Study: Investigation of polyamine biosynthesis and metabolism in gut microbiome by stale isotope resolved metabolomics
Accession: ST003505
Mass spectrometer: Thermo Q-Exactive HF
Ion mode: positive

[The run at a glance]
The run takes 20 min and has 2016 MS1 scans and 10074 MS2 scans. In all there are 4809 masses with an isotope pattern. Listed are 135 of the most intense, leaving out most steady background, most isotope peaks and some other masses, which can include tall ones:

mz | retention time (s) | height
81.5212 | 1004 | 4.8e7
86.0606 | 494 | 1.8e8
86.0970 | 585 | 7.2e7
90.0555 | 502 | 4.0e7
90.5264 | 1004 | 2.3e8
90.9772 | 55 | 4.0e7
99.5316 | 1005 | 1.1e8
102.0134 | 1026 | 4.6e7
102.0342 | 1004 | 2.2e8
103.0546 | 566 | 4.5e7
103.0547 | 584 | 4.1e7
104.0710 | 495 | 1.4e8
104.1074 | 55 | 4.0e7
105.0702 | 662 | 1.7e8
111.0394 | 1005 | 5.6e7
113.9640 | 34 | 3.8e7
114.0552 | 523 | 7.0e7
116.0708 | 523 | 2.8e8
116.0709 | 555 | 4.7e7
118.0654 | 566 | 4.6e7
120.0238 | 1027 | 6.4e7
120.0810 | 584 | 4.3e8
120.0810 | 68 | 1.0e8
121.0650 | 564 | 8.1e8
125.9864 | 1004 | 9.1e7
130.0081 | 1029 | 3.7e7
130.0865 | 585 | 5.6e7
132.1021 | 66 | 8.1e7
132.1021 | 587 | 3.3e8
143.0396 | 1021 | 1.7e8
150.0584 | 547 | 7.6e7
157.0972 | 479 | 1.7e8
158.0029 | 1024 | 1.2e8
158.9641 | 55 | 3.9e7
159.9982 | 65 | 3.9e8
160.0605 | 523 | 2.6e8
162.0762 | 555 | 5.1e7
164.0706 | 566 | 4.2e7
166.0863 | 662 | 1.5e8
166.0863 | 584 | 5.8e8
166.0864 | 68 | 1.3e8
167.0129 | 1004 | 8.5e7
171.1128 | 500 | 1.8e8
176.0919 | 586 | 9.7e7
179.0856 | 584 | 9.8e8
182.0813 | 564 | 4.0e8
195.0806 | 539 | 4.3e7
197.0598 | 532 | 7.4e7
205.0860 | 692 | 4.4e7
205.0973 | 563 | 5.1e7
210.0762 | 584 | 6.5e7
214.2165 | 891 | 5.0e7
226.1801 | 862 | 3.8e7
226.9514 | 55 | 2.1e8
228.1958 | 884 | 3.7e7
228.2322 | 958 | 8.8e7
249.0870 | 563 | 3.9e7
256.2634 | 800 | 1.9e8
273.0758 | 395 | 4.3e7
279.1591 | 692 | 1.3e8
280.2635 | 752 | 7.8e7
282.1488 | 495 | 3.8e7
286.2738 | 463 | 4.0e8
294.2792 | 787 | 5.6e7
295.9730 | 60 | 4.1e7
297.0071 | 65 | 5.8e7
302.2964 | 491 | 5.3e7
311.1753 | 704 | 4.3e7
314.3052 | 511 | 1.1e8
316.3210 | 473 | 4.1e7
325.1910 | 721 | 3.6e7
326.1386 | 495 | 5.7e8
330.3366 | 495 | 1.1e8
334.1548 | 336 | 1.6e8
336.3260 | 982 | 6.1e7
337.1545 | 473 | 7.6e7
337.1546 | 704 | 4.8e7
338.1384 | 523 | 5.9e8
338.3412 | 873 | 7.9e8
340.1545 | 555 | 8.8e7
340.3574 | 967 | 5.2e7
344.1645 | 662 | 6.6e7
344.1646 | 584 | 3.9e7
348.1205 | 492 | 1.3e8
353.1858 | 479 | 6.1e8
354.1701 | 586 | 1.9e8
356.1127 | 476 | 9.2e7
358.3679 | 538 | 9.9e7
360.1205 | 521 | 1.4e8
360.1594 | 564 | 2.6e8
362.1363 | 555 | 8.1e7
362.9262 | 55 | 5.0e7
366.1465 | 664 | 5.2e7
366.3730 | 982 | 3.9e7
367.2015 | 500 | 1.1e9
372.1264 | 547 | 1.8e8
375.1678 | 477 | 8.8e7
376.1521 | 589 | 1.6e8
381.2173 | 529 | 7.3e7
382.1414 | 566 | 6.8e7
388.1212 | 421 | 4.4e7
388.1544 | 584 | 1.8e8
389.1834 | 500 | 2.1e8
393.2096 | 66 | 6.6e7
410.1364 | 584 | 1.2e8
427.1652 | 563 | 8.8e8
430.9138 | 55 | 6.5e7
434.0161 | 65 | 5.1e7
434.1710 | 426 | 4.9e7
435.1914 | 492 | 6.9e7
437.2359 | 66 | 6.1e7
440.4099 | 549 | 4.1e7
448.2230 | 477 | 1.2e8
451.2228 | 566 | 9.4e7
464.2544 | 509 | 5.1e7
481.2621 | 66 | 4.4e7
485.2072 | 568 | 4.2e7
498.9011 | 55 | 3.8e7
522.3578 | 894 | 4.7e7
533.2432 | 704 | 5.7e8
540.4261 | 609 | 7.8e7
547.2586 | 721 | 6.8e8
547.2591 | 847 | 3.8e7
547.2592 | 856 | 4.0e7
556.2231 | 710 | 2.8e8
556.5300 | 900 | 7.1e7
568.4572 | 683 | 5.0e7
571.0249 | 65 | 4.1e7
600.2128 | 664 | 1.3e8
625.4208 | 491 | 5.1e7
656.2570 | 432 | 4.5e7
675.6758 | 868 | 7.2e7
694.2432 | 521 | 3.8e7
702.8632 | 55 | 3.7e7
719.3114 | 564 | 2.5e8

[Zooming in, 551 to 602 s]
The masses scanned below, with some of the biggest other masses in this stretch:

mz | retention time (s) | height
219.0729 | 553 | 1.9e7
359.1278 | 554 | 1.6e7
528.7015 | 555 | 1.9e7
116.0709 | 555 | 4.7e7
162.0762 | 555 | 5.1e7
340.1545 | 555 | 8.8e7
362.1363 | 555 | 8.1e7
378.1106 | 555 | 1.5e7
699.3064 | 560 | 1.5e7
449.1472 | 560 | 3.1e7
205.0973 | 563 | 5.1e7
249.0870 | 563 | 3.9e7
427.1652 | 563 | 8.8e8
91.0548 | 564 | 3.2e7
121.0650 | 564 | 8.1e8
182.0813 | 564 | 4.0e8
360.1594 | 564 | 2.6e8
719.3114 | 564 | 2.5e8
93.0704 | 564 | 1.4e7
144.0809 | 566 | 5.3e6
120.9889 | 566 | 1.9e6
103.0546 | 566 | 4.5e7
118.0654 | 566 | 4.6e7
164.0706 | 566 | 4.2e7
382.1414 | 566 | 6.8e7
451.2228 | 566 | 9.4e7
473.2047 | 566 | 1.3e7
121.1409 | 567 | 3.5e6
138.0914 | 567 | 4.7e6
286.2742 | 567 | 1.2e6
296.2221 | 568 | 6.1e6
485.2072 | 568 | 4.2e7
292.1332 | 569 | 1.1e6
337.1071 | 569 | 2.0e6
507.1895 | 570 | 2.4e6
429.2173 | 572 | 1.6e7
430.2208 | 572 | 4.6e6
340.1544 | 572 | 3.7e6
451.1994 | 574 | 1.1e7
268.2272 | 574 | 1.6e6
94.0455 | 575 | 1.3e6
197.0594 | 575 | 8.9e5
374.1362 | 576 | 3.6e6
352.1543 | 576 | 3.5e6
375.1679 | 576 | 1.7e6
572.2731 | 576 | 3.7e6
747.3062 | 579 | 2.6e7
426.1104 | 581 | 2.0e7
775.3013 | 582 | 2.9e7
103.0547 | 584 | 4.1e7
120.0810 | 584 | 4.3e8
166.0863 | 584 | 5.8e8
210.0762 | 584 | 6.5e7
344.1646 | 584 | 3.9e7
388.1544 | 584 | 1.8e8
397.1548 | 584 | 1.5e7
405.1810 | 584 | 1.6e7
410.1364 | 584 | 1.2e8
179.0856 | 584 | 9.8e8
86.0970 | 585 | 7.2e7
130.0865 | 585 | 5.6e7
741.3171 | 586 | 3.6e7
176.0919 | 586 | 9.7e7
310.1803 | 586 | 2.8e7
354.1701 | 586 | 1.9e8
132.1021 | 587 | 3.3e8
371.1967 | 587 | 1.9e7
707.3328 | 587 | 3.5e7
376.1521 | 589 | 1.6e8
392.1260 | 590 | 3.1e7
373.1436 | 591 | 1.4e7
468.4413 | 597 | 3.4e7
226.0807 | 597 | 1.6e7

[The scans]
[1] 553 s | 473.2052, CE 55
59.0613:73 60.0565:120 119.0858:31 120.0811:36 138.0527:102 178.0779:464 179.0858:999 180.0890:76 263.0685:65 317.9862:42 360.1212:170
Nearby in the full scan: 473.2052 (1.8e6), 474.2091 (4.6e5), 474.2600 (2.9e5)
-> Ion C26H30N2NaO5+, likely [M+Na]+ of C26H30N2O5; structure open.
Ranked candidates for C26H30N2O5 [M+Na]+: CCC(C)C(NC(=O)OCC1c2ccccc2-c2ccccc21)C(=O)N1CCCC1C(=O)O 0.06; CC(C)CC(NC(=O)C1CCCN1C(=O)OCC1c2ccccc2-c2ccccc21)C(=O)O 0.06; CC(C)CC(NC(=O)OCC1c2ccccc2-c2ccccc21)C(=O)N1CCCC1C(=O)O 0.05; CC(C)(C)N(CC(=O)O)C(=O)C1(NC(=O)OCC2c3ccccc3-c3ccccc32)CCC1 0.04; none of these 0.79
Peaks: m/z 360.1212 C20H19NNaO4+; m/z 179.0858 C14H11+; m/z 178.0779 C14H10+•; m/z 138.0527 C5H9NNaO2+; m/z 59.0613 C2H7N2+

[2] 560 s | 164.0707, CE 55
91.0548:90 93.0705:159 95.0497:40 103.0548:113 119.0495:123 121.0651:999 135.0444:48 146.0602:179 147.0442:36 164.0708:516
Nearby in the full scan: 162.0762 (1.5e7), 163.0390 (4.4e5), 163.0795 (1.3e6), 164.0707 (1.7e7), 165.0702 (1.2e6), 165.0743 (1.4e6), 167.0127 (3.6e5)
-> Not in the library, but it fragments like noroxyhydrastinine (O=C1NCCc2cc3c(cc21)OCO3) offset by -27.9949 = -CO. So [M+H]+ of C9H9NO2. The formula is firmer than the structure.
Peaks: m/z 164.0708 C9H10NO2+ precursor; m/z 147.0442 C9H7O2+; m/z 146.0602 C9H8NO+; m/z 135.0444 C8H7O2+; m/z 121.0651 C8H9O+; m/z 119.0495 C8H7O+; m/z 91.0548 C7H7+

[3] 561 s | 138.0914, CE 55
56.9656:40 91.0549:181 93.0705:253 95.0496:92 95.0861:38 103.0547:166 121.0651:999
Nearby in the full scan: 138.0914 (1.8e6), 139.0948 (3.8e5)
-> Ion formula C8H12NO+; adduct and structure open.
Peaks: m/z 121.0651 C8H9O+; m/z 103.0547 C8H7+; m/z 95.0496 C6H7O+; m/z 93.0705 C7H9+; m/z 91.0549 C7H7+

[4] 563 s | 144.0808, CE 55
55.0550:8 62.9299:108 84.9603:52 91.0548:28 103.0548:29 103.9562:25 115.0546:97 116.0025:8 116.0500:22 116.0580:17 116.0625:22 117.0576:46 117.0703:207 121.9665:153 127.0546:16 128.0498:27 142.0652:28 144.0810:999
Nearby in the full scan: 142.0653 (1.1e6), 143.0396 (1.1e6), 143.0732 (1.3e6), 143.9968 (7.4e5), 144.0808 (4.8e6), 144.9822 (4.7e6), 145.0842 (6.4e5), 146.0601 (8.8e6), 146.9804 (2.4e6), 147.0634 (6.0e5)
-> Ion formula C10H10N+; adduct and structure open. May be an in-source fragment.
Peaks: m/z 144.0810 C10H10N+ precursor; m/z 128.0498 C9H6N+; m/z 127.0546 C10H7+; m/z 117.0703 C9H9+; m/z 117.0576 C8H7N+•; m/z 116.0625 C9H8+•; m/z 116.0500 C8H6N+; m/z 115.0546 C9H7+; m/z 103.0548 C8H7+; m/z 91.0548 C7H7+

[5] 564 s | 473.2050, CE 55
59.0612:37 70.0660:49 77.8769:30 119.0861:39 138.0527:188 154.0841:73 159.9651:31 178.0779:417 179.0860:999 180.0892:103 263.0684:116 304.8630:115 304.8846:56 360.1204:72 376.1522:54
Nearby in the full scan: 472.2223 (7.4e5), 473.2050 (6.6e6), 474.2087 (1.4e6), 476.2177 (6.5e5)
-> Ion C26H30N2NaO5+, likely [M+Na]+ of C26H30N2O5; structure open.
Ranked candidates for C26H30N2O5 [M+Na]+: CCC(C)C(NC(=O)OCC1c2ccccc2-c2ccccc21)C(=O)N1CCCC1C(=O)O 0.06; CC(C)CC(NC(=O)C1CCCN1C(=O)OCC1c2ccccc2-c2ccccc21)C(=O)O 0.06; CC(C)CC(NC(=O)OCC1c2ccccc2-c2ccccc21)C(=O)N1CCCC1C(=O)O 0.05; CC(C)(C)N(CC(=O)O)C(=O)C1(NC(=O)OCC2c3ccccc3-c3ccccc32)CCC1 0.04; none of these 0.79
Peaks: m/z 179.0860 C14H11+; m/z 178.0779 C14H10+•; m/z 154.0841 C6H13NNaO2+; m/z 138.0527 C5H9NNaO2+; m/z 70.0660 C4H8N+

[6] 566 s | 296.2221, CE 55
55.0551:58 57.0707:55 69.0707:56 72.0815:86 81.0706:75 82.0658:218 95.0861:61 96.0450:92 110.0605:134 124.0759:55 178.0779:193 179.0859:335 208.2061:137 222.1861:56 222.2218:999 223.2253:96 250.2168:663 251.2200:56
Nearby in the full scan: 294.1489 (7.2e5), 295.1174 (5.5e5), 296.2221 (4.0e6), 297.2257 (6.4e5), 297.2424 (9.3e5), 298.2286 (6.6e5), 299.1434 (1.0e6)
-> Ion formula C17H30NO3+; adduct and structure open.
Peaks: m/z 250.2168 C16H28NO+; m/z 222.2218 C15H28N+; m/z 222.1861 C14H24NO+; m/z 208.2061 C14H26N+; m/z 124.0759 C7H10NO+; m/z 110.0605 C6H8NO+; m/z 96.0450 C5H6NO+; m/z 95.0861 C7H11+; m/z 82.0658 C5H8N+; m/z 81.0706 C6H9+; m/z 72.0815 C4H10N+; m/z 69.0707 C5H9+; m/z 57.0707 C4H9+; m/z 55.0551 C4H7+

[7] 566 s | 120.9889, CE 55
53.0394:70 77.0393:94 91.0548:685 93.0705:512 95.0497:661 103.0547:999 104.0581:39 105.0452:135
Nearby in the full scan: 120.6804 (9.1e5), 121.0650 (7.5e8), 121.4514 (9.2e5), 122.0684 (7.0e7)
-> No confident formula. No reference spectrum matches. The spectrum may be mixed.

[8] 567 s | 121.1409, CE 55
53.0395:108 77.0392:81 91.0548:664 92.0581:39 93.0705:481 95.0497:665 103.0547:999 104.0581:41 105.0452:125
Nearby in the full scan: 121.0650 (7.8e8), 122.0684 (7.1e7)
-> No confident formula. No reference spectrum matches. The spectrum may be mixed.

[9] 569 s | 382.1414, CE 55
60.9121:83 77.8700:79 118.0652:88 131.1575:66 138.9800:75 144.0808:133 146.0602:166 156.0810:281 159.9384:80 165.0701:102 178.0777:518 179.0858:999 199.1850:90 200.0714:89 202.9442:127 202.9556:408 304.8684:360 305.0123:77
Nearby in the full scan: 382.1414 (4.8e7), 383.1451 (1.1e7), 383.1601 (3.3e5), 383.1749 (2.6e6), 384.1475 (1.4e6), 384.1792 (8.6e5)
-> Ion C23H21NNaO3+, likely [M+Na]+ of C23H21NO3; structure open. This ion alone may not settle the call.
Peaks: m/z 200.0714 C12H10NO2+; m/z 179.0858 C14H11+; m/z 178.0777 C14H10+•; m/z 165.0701 C13H9+; m/z 156.0810 C11H10N+; m/z 146.0602 C9H8NO+; m/z 144.0808 C10H10N+; m/z 118.0652 C8H8N+

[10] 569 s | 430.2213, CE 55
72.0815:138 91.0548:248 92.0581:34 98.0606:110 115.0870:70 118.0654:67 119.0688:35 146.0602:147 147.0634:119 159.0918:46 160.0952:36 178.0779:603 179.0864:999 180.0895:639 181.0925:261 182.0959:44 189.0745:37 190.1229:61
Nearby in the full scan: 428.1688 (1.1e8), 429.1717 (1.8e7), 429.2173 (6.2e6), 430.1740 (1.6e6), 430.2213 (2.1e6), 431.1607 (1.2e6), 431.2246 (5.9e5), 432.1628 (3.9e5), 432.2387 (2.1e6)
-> By mass alone: 118.0654 C8H8N+, 115.0870 C5H11N2O+, 98.0606 C5H8NO+, 91.0548 C7H7+, 72.0815 C4H10N+. Possible markers: 91.0548 (benzyl or tropylium). No confident formula. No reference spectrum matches.

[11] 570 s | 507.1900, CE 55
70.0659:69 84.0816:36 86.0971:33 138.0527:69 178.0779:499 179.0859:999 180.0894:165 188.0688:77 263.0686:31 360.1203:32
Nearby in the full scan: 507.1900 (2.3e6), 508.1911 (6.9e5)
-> [M+Na]+ of C29H28N2O5; a weak lead is O=C(NC(Cc1ccccc1)C(=O)N1CCCC1C(=O)O)OCC1c2ccccc2-c2ccccc21 or something close to it. Class: Carboxylic acids and derivatives. This ion alone may not settle the call.
Peaks: m/z 188.0688 C9H11NNaO2+; m/z 179.0859 C14H11+; m/z 178.0779 C14H10+•; m/z 138.0527 C5H9NNaO2+; m/z 70.0659 C4H8N+

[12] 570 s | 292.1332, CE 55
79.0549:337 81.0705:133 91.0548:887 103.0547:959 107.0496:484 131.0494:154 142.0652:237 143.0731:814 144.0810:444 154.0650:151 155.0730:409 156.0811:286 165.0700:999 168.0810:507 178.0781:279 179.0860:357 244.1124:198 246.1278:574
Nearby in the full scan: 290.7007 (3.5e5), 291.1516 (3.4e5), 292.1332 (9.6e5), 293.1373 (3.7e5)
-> Ion C19H18NO2+, likely [M+H]+ of C19H17NO2; structure open.
Ranked candidates for C19H17NO2 [M+H]+: 2-(naphthalen-2-ylamino)-3-phenylpropanoic acid, O=C(O)C(Cc1ccccc1)Nc1ccc2ccccc2c1 0.24; 3-phenyl-2-(3-phenylpyrrol-1-yl)propanoic acid, O=C(O)C(Cc1ccccc1)n1ccc(-c2ccccc2)c1 0.17; 2-(naphthalen-1-ylamino)-3-phenylpropanoic acid, O=C(O)C(Cc1ccccc1)Nc1cccc2ccccc12 0.09; none of these 0.50
Peaks: m/z 244.1124 C18H14N+; m/z 179.0860 C14H11+; m/z 178.0781 C14H10+•; m/z 168.0810 C12H10N+; m/z 165.0700 C13H9+; m/z 156.0811 C11H10N+; m/z 155.0730 C11H9N+•; m/z 154.0650 C11H8N+; m/z 144.0810 C10H10N+; m/z 143.0731 C10H9N+•; m/z 142.0652 C10H8N+; m/z 131.0494 C9H7O+; m/z 107.0496 C7H7O+; m/z 103.0547 C8H7+; m/z 91.0548 C7H7+; m/z 81.0705 C6H9+; m/z 79.0549 C6H7+

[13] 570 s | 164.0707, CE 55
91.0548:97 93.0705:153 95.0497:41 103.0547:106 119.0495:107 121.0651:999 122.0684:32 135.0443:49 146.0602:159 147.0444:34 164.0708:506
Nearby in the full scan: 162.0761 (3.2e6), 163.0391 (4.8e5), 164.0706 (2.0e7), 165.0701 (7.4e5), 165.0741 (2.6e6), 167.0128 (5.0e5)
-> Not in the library, but it fragments like noroxyhydrastinine (O=C1NCCc2cc3c(cc21)OCO3) offset by -27.9949 = -CO. Likely C9H9NO2, observed as [M+H]+. Treat the relationship as a lead only.
Peaks: m/z 164.0708 C9H10NO2+ precursor; m/z 147.0444 C9H7O2+; m/z 146.0602 C9H8NO+; m/z 135.0443 C8H7O2+; m/z 121.0651 C8H9O+; m/z 119.0495 C8H7O+; m/z 91.0548 C7H7+

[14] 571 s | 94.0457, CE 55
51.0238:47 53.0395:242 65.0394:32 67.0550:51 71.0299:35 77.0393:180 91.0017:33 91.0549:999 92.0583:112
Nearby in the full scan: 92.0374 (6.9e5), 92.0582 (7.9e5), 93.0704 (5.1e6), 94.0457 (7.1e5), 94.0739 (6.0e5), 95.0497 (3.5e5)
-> No confident formula. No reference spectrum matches.

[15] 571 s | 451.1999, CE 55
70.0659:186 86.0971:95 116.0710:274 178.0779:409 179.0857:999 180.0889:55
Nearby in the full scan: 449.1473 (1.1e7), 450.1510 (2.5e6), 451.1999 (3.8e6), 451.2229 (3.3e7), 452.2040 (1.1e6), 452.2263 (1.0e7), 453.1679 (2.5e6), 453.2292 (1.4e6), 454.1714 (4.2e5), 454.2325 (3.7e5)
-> Best ion formula, uncertain: C24H27N4O5+. The spectrum may be mixed.
Peaks: m/z 179.0857 C14H11+; m/z 178.0779 C14H10+•; m/z 116.0710 C5H10NO2+; m/z 86.0971 C5H12N+; m/z 70.0659 C4H8N+

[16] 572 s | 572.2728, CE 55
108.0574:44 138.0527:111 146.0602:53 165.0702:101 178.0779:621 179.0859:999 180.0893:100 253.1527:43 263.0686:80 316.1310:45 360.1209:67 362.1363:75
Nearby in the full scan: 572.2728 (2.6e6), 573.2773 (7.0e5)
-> Ion C31H39N3NaO6+, likely [M+Na]+ of C31H39N3O6; structure open. This ion alone may not settle the call.
Peaks: m/z 362.1363 C17H20N3O6+; m/z 360.1209 C17H18N3O6+; m/z 316.1310 C16H18N3O4+; m/z 263.0686 C15H12NaO3+; m/z 253.1527 C11H22N2NaO3+; m/z 179.0859 C14H11+; m/z 178.0779 C14H10+•; m/z 165.0702 C13H9+; m/z 146.0602 C9H8NO+; m/z 138.0527 C5H9NNaO2+

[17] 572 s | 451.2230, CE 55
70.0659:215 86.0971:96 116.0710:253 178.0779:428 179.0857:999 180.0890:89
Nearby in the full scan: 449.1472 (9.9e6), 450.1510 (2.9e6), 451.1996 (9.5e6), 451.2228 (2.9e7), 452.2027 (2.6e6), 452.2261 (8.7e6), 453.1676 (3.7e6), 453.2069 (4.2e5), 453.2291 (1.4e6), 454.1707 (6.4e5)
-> This mass peaks at the same time as that of scan 1, and the two masses fit one molecule, C26H30N2O5, as [M+Na]+ there and [M+H]+ here. [M+H]+ of C26H30N2O5; a weak lead is CC(C)CC(NC(=O)OCC1c2ccccc2-c2ccccc21)C(=O)N1CCCC1C(=O)O or something close to it.
Ranked candidates for C26H30N2O5 [M+H]+: CC(C)CC(NC(=O)OCC1c2ccccc2-c2ccccc21)C(=O)N1CCCC1C(=O)O 0.08; CCC(C)C(NC(=O)OCC1c2ccccc2-c2ccccc21)C(=O)N1CCCC1C(=O)O 0.04; none of these 0.88
Peaks: m/z 179.0857 C14H11+; m/z 178.0779 C14H10+•; m/z 116.0710 C5H10NO2+; m/z 86.0971 C5H12N+; m/z 70.0659 C4H8N+

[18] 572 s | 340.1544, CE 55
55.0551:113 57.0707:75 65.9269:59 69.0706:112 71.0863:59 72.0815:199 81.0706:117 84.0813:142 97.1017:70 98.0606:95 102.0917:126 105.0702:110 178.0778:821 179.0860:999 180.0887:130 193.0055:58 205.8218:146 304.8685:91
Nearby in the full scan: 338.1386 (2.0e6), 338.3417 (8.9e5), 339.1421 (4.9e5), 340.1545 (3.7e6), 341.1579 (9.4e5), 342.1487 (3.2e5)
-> Ion formula C20H22NO4+; adduct and structure open.
Peaks: m/z 179.0860 C14H11+; m/z 178.0778 C14H10+•; m/z 105.0702 C8H9+; m/z 102.0917 C5H12NO+; m/z 98.0606 C5H8NO+; m/z 97.1017 C7H13+; m/z 84.0813 C5H10N+; m/z 81.0706 C6H9+; m/z 72.0815 C4H10N+; m/z 71.0863 C5H11+; m/z 69.0706 C5H9+; m/z 57.0707 C4H9+; m/z 55.0551 C4H7+

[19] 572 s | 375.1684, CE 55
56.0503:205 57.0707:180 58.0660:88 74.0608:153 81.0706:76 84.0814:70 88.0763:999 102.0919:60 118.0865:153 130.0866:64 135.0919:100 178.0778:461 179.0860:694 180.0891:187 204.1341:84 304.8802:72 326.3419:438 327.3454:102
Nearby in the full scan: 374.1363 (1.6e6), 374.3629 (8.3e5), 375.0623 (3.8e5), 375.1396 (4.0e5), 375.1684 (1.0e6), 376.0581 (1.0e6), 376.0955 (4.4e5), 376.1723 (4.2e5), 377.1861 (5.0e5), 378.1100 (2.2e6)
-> By mass alone: 135.0919 C8H11N2+, 130.0866 C6H12NO2+, 118.0865 C5H12NO2+, 102.0919 C5H12NO+, 88.0763 C4H10NO+, 84.0814 C5H10N+, 81.0706 C6H9+, 74.0608 C3H8NO+. No confident formula. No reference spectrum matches.

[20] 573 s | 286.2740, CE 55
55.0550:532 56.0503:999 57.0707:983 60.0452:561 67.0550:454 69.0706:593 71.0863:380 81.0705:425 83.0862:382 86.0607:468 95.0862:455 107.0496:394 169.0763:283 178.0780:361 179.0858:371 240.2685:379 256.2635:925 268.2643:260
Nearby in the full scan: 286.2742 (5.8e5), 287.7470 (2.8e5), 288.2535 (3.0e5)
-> Ion formula C17H36NO2+; adduct and structure open. Class: Organooxygen compounds.
Peaks: m/z 268.2643 C17H34NO+; m/z 95.0862 C7H11+; m/z 86.0607 C4H8NO+; m/z 83.0862 C6H11+; m/z 81.0705 C6H9+; m/z 71.0863 C5H11+; m/z 69.0706 C5H9+; m/z 67.0550 C5H7+; m/z 60.0452 C2H6NO+; m/z 57.0707 C4H9+; m/z 56.0503 C3H6N+; m/z 55.0550 C4H7+

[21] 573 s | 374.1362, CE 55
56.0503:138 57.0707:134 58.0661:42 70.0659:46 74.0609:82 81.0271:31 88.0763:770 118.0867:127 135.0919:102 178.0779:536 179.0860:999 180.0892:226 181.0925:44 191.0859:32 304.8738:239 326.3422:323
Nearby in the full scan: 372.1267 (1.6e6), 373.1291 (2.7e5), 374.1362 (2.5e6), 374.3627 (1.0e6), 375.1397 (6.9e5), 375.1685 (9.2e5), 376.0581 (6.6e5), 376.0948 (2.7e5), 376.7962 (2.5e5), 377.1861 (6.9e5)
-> Ion C21H21NNaO4+, likely [M+Na]+ of C21H21NO4; structure open. This ion alone may not settle the call.
Peaks: m/z 179.0860 C14H11+; m/z 178.0779 C14H10+•; m/z 118.0867 C5H12NO2+; m/z 88.0763 C4H10NO+; m/z 74.0609 C3H8NO+; m/z 70.0659 C4H8N+; m/z 58.0661 C3H8N+; m/z 57.0707 C4H9+; m/z 56.0503 C3H6N+

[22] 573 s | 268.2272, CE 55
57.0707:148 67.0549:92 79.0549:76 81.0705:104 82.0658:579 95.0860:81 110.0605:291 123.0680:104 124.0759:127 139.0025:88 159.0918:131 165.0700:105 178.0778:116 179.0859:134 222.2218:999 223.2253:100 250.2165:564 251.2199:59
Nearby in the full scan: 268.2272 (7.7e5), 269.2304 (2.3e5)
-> Ion formula C16H30NO2+; adduct and structure open.
Peaks: m/z 222.2218 C15H28N+; m/z 124.0759 C7H10NO+; m/z 123.0680 C7H9NO+•; m/z 110.0605 C6H8NO+; m/z 95.0860 C7H11+; m/z 82.0658 C5H8N+; m/z 81.0705 C6H9+; m/z 79.0549 C6H7+; m/z 67.0549 C5H7+; m/z 57.0707 C4H9+

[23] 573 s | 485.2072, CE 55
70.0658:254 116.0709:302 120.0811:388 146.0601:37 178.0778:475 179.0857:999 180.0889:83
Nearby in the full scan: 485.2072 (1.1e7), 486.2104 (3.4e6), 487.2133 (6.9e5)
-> Elutes with scan 11, and the two masses fit one molecule, C29H28N2O5, as [M+Na]+ there and [M+H]+ here. [M+H]+ of C29H28N2O5; probably O=C(NC(Cc1ccccc1)C(=O)N1CCCC1C(=O)O)OCC1c2ccccc2-c2ccccc21 or a near isomer. Class: Carboxylic acids and derivatives.
Peaks: m/z 179.0857 C14H11+; m/z 178.0778 C14H10+•; m/z 120.0811 C8H10N+; m/z 116.0709 C5H10NO2+; m/z 70.0658 C4H8N+

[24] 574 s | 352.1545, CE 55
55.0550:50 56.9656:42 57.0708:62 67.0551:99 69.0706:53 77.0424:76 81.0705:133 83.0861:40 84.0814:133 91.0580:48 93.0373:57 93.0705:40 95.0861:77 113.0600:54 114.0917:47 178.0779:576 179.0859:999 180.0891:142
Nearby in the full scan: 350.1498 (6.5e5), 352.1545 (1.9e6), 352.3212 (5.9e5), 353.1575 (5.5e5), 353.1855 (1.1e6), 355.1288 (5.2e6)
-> Comes out with scan 21, and together they fit one molecule, C21H21NO4, as [M+Na]+ there and [M+H]+ here. The ion is then C21H22NO4+.
Peaks: m/z 179.0859 C14H11+; m/z 178.0779 C14H10+•; m/z 114.0917 C6H12NO+; m/z 113.0600 C6H9O2+; m/z 95.0861 C7H11+; m/z 84.0814 C5H10N+; m/z 83.0861 C6H11+; m/z 81.0705 C6H9+; m/z 69.0706 C5H9+; m/z 67.0551 C5H7+; m/z 57.0708 C4H9+; m/z 55.0550 C4H7+

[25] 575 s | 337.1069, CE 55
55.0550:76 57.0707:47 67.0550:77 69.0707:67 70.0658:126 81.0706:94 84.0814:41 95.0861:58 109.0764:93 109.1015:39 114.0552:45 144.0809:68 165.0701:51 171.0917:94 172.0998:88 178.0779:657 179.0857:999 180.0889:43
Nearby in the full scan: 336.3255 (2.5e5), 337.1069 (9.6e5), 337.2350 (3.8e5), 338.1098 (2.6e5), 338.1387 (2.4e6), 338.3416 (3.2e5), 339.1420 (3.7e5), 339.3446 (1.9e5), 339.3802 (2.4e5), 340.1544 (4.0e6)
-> By mass alone: 109.0764 C6H9N2+, 95.0861 C7H11+, 81.0706 C6H9+, 70.0658 C4H8N+, 69.0707 C5H9+, 67.0550 C5H7+. Formula candidates: C12H21N2O7S+, score 0.09. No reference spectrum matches.

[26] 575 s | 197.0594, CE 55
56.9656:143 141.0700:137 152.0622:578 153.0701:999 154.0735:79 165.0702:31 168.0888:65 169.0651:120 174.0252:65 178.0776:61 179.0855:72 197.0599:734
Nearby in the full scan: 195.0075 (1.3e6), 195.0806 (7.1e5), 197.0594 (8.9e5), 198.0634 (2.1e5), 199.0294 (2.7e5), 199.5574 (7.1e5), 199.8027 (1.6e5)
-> Ion C13H9O2+, likely [M+H]+ of C13H8O2; structure open.
Ranked candidates for C13H8O2 [M+H]+: 6H-benzo[c]chromen-6-one, O=c1oc2ccccc2c2ccccc12 0.46; C=c1oc(=O)c2cccc3cccc1c32 0.06; none of these 0.48
Peaks: m/z 197.0599 C13H9O2+ precursor; m/z 169.0651 C12H9O+; m/z 153.0701 C12H9+; m/z 152.0622 C12H8+•; m/z 141.0700 C11H9+

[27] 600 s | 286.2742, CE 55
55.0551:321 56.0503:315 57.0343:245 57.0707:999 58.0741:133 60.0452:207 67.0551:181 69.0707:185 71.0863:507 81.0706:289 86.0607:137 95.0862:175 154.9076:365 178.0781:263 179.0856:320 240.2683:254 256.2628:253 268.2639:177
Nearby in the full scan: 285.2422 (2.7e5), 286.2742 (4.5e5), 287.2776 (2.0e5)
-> Neutral losses: H2O to 268.2639. By mass alone: 86.0607 C4H8NO+, 81.0706 C6H9+, 71.0863 C5H11+, 69.0707 C5H9+, 67.0551 C5H7+, 60.0452 C2H6NO+. No confident formula. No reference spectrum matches.

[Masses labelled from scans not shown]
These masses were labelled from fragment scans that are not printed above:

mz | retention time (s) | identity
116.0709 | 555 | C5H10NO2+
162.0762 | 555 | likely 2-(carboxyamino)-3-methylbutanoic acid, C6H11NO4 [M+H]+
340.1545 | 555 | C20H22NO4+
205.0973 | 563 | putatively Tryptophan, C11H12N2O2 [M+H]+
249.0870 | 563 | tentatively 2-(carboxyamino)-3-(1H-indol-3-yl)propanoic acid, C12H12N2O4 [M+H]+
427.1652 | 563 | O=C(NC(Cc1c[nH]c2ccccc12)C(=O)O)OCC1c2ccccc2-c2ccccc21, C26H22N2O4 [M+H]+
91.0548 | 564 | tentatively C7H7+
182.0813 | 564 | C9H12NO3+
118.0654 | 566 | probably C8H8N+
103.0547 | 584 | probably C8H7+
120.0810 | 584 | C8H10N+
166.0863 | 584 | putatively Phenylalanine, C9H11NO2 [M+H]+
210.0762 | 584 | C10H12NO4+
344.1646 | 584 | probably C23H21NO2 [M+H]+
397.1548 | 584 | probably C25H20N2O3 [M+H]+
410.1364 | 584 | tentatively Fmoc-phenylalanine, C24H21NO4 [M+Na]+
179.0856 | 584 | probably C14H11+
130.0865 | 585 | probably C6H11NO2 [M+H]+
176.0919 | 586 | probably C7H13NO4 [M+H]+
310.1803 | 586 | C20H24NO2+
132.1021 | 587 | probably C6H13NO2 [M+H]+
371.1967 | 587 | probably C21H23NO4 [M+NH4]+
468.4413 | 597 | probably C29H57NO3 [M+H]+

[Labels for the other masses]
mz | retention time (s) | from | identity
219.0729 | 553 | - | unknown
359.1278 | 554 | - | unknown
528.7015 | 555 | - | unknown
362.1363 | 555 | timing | probably [M+Na]+ of the molecule that gives 340.1545 (C20H21NO4)
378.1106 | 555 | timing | probably [M+K]+ of the molecule that gives 340.1545 (C20H21NO4)
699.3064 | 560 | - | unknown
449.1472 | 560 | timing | probably [M+Na]+ of the molecule that gives 427.1652 (C26H22N2O4)
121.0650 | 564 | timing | probably [M+H]+ of the molecule that gives 138.0914 (C8H8O)
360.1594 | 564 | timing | probably [M+H]+ of the molecule that gives 382.1414 (C23H21NO3)
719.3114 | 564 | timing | probably [2M+H]+ of the molecule that gives 382.1414 (C23H21NO3)
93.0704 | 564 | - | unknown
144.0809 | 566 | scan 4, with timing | C10H10N+, probably an in-source fragment of the molecule that gives 382.1414 (C23H21NO3)
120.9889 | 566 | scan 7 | unknown
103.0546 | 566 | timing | probably [M+H-H2O]+ of the molecule that gives 138.0914 (C8H8O)
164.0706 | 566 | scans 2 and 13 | probably C9H9NO2 [M+H]+
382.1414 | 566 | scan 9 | probably C23H21NO3 [M+Na]+
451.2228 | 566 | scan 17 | tentatively CC(C)CC(NC(=O)OCC1c2ccccc2-c2ccccc21)C(=O)N1CCCC1C(=O)O or an isomer, C26H30N2O5 [M+H]+
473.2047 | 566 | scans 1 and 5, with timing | probably [M+Na]+ of the molecule that gives 451.2228 (C26H30N2O5)
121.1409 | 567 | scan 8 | unknown
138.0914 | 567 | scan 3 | C8H12NO+, which with 121.0650 and 103.0546 fits [M+NH4]+ of C8H8O
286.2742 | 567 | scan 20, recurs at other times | C17H36NO2+ (perhaps background, or a peak's tail)
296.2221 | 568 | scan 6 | C17H30NO3+
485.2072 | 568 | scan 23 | likely O=C(NC(Cc1ccccc1)C(=O)N1CCCC1C(=O)O)OCC1c2ccccc2-c2ccccc21 or an isomer, C29H28N2O5 [M+H]+
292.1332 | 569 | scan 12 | probably C19H17NO2 [M+H]+
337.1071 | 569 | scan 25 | unknown
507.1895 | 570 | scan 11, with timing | probably [M+Na]+ of the molecule that gives 485.2072 (C29H28N2O5)
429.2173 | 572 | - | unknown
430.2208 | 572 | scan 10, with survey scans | probably an isotope peak of 429.2173
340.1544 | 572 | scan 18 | C20H22NO4+
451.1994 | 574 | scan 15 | tentatively C24H27N4O5+ (the spectrum may be mixed)
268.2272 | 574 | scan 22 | C16H30NO2+
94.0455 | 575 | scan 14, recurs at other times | unknown (perhaps background, or a peak's tail)
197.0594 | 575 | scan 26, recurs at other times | probably C13H8O2 [M+H]+ (perhaps background, or a peak's tail)
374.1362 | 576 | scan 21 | probably C21H21NO4 [M+Na]+
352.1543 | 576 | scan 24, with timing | probably [M+H]+ of the molecule that gives 374.1362 (C21H21NO4)
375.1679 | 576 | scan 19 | unknown
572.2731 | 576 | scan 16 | probably C31H39N3O6 [M+Na]+
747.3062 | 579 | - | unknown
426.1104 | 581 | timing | probably [M+K]+ of the molecule that gives 410.1364 (tentatively Fmoc-phenylalanine)
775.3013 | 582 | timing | probably [2M+H]+ of the molecule that gives 410.1364 (tentatively Fmoc-phenylalanine)
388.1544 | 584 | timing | probably [M+H]+ of the molecule that gives 410.1364 (tentatively Fmoc-phenylalanine)
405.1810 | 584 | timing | probably [M+NH4]+ of the molecule that gives 410.1364 (tentatively Fmoc-phenylalanine)
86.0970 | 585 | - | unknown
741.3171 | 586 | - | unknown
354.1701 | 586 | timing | probably [M+H]+ of the molecule that gives 371.1967 (C21H23NO4)
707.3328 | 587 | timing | probably [2M+H]+ of the molecule that gives 371.1967 (C21H23NO4)
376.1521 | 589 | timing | probably [M+Na]+ of the molecule that gives 371.1967 (C21H23NO4)
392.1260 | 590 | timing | probably [M+K]+ of the molecule that gives 371.1967 (C21H23NO4)
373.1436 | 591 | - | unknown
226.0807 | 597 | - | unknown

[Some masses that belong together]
- At 555 s, 3 masses probably come from one molecule, C20H21NO4: 340.1545 [M+H]+, 362.1363 [M+Na]+ and 378.1106 [M+K]+.
- At 563 s, 2 masses probably come from one molecule, O=C(NC(Cc1c[nH]c2ccccc12)C(=O)O)OCC1c2ccccc2-c2ccccc21 (C26H22N2O4): 427.1652 [M+H]+ and 449.1472 [M+Na]+.
- At 566 s, 2 masses probably come from one molecule, tentatively CC(C)CC(NC(=O)OCC1c2ccccc2-c2ccccc21)C(=O)N1CCCC1C(=O)O or an isomer (C26H30N2O5): 451.2228 [M+H]+ and 473.2047 [M+Na]+.
- At 566 s, 4 masses probably come from one molecule, C23H21NO3: 382.1414 [M+Na]+, 360.1594 [M+H]+, 719.3114 [2M+H]+ and 144.0809 fragment.
- At 567 s, 3 masses probably come from one molecule, C8H8O: 138.0914 [M+NH4]+, 121.0650 [M+H]+ and 103.0546 [M+H-H2O]+.
- At 568 s, 2 masses probably come from one molecule, likely O=C(NC(Cc1ccccc1)C(=O)N1CCCC1C(=O)O)OCC1c2ccccc2-c2ccccc21 or an isomer (C29H28N2O5): 485.2072 [M+H]+ and 507.1895 [M+Na]+.
- At 576 s, 2 masses probably come from one molecule, C21H21NO4: 374.1362 [M+Na]+ and 352.1543 [M+H]+.
- At 584 s, 5 masses probably come from one molecule, tentatively Fmoc-phenylalanine (C24H21NO4): 410.1364 [M+Na]+, 388.1544 [M+H]+, 405.1810 [M+NH4]+, 426.1104 [M+K]+ and 775.3013 [2M+H]+.
- At 587 s, 5 masses probably come from one molecule, C21H23NO4: 371.1967 [M+NH4]+, 354.1701 [M+H]+, 376.1521 [M+Na]+, 392.1260 [M+K]+ and 707.3328 [2M+H]+.